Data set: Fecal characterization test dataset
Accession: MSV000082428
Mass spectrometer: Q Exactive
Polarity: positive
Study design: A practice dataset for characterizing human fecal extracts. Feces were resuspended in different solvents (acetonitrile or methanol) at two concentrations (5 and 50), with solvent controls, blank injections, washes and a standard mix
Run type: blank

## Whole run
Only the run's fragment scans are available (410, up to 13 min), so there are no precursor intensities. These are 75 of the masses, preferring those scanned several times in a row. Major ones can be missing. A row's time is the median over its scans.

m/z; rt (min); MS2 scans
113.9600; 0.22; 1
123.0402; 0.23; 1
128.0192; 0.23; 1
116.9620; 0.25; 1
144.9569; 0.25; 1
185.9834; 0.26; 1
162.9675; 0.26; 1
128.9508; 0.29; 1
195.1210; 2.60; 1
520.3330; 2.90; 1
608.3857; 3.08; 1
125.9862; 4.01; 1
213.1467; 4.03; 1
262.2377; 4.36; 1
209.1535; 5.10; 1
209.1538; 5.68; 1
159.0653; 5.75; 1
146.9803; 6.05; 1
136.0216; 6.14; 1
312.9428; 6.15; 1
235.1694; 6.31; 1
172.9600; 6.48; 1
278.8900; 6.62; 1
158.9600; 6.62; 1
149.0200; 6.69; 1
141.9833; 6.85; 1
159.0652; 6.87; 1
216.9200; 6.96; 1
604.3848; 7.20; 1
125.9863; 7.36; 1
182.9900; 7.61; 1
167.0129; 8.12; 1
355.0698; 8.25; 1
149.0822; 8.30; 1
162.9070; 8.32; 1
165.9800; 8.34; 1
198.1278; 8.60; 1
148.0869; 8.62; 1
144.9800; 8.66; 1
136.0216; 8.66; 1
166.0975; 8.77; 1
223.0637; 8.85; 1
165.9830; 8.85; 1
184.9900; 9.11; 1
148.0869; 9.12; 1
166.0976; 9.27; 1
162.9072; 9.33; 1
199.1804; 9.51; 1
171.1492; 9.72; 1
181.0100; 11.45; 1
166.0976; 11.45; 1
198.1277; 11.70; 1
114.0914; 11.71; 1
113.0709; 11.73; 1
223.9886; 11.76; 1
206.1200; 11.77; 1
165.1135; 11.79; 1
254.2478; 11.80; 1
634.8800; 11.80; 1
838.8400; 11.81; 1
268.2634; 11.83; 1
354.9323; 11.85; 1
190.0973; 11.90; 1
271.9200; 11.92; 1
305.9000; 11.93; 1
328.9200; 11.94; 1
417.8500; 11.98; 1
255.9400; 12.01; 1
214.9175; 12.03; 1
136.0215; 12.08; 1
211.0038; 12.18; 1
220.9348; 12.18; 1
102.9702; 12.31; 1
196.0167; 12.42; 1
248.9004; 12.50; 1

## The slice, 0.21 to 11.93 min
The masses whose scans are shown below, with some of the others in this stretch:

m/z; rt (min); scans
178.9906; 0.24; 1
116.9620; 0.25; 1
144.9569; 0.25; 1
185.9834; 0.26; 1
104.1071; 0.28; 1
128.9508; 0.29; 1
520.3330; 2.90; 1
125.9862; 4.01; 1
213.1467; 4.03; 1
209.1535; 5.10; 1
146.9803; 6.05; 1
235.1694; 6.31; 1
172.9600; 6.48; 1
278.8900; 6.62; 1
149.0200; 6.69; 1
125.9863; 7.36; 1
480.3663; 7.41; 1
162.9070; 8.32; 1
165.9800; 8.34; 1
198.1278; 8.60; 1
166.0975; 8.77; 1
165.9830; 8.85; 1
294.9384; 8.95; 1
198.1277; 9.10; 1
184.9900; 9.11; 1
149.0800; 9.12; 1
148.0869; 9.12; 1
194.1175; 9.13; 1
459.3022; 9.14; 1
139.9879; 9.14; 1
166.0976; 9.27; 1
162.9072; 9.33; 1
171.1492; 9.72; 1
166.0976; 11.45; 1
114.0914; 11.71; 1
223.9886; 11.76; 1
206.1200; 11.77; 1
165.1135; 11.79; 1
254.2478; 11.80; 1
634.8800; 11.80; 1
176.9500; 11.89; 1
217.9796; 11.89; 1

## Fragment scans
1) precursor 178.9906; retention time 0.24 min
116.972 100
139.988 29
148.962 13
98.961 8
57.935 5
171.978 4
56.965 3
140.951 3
Likely inorganic or metal-containing ion.

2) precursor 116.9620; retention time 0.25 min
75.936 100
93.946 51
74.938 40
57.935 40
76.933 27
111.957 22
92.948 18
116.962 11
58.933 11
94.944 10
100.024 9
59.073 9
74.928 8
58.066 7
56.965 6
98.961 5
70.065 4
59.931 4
Likely inorganic or metal-containing ion.

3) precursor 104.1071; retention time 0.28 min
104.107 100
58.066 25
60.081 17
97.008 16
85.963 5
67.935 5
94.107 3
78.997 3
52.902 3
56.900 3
Likely Choline, C[N+](C)(C)CCO (C5H14NO, [M]+).
Chance of each structure for C5H14NO [M]+:
- Choline, C[N+](C)(C)CCO, p=0.90
- something else, p=0.10
Assigned peaks:
- m/z 58.066 C3H8N+ dimethyliminium
- m/z 60.081 C3H10N+ protonated trimethylamine
- m/z 104.107 C5H14NO+ (precursor)

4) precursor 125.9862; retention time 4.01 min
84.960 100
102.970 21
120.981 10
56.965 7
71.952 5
Probably not a sample metabolite as such: calcium adduct ion, CaC3H4NO2+.

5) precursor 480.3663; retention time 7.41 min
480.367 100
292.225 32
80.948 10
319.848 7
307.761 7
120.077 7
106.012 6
Ion formula probably C26H51NNaO5+. This scan alone may not settle the call.
Assigned peaks:
- m/z 292.225 C16H31NNaO2+
- m/z 480.367 C26H51NNaO5+ (precursor)

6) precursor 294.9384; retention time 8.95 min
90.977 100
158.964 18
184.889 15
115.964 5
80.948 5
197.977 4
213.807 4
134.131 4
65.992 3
Likely salt cluster ion.

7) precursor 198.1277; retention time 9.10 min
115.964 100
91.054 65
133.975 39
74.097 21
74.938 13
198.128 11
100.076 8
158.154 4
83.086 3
Ion formula C14H16N+; adduct and structure open. Much of the strong signal is not assigned to this ion.

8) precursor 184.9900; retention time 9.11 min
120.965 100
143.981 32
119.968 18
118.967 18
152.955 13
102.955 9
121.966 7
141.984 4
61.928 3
Likely inorganic or metal-containing ion.

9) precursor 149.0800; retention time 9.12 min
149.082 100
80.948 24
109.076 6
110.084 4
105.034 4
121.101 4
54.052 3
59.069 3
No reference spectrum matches. Formula: undetermined.

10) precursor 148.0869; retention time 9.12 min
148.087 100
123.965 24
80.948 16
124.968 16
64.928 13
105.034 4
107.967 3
Ion formula probably C8H10N3+.

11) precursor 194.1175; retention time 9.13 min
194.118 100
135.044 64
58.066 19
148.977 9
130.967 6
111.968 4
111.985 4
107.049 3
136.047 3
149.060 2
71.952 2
Likely formula C11H15NO2 ([M+H]+, ion C11H16NO2+). This scan alone may not settle the call.
Chance of each structure for C11H15NO2 [M+H]+:
- Butyl 4-aminobenzoate, CCCCOC(=O)c1ccc(N)cc1, p=0.29
- pentyl pyridine-4-carboxylate, CCCCCOC(=O)c1ccncc1, p=0.04
- something else, p=0.67
Assigned peaks:
- m/z 58.066 C3H8N+
- m/z 107.049 C7H7O+ (C4H9NO lost)
- m/z 135.044 C8H7O2+ (C3H9N lost)
- m/z 194.118 C11H16NO2+ (precursor)

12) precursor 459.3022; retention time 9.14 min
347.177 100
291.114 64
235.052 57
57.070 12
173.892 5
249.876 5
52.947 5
Likely formula C28H43O3P ([M+H]+, ion C28H44O3P+).
Chance of each structure for C28H43O3P [M+H]+:
- bis(2,4-ditert-butylphenyl) hydrogen phosphite, CC(C)(C)c1ccc(OP(O)Oc2ccc(C(C)(C)C)cc2C(C)(C)C)c(C(C)(C)C)c1, p=0.49
- bis(3,5-ditert-butylphenyl) hydrogen phosphite, CC(C)(C)c1cc(OP(O)Oc2cc(C(C)(C)C)cc(C(C)(C)C)c2)cc(C(C)(C)C)c1, p=0.03
- bis(3,4-ditert-butylphenyl) hydrogen phosphite, CC(C)(C)c1ccc(OP(O)Oc2ccc(C(C)(C)C)c(C(C)(C)C)c2)cc1C(C)(C)C, p=0.03
- something else, p=0.45
Assigned peaks:
- m/z 57.070 C4H9+
- m/z 235.052 C12H12O3P+
- m/z 291.114 C16H20O3P+
- m/z 347.177 C20H28O3P+

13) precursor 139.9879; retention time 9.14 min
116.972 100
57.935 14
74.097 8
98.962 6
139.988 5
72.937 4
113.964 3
Likely inorganic or metal-containing ion. This scan alone may not settle the call.

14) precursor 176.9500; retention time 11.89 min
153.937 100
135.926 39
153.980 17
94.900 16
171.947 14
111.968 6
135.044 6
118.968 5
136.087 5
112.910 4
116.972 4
Likely inorganic or metal-containing ion.

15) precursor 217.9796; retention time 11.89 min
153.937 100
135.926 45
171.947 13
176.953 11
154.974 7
Likely inorganic or metal-containing ion.

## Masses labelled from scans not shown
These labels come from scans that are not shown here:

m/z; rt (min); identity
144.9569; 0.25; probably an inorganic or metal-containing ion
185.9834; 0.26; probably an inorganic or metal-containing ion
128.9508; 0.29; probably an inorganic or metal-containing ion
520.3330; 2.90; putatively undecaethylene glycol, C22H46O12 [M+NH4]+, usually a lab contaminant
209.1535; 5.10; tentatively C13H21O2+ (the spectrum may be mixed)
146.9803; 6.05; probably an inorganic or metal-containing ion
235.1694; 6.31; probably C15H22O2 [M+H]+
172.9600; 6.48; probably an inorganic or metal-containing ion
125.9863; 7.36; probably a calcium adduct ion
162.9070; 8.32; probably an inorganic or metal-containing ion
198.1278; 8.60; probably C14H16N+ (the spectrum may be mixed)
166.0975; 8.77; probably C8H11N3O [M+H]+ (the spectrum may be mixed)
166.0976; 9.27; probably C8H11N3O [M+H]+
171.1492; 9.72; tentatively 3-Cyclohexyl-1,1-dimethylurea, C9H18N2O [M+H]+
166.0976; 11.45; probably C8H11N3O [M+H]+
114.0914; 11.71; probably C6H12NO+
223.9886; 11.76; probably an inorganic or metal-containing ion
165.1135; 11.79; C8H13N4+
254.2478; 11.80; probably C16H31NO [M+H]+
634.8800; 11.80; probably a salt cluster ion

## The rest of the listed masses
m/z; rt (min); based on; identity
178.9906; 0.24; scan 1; probably an inorganic or metal-containing ion
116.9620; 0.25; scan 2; probably an inorganic or metal-containing ion
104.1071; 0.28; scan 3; likely Choline, C5H14NO [M]+
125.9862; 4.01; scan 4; probably a calcium adduct ion
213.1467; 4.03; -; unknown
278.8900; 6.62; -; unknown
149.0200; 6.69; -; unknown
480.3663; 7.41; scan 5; tentatively C26H51NNaO5+
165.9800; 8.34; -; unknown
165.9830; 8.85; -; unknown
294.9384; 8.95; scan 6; probably a salt cluster ion
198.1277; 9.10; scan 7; probably C14H16N+ (the spectrum may be mixed)
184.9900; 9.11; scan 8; probably an inorganic or metal-containing ion
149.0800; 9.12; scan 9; unknown
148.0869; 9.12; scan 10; tentatively C8H10N3+
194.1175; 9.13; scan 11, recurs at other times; probably C11H15NO2 [M+H]+ (perhaps background, or a peak's tail)
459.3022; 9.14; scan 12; probably C28H43O3P [M+H]+
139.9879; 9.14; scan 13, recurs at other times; probably an inorganic or metal-containing ion (perhaps background, or a peak's tail)
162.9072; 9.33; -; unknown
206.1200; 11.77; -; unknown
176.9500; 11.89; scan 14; probably an inorganic or metal-containing ion
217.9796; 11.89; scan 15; probably an inorganic or metal-containing ion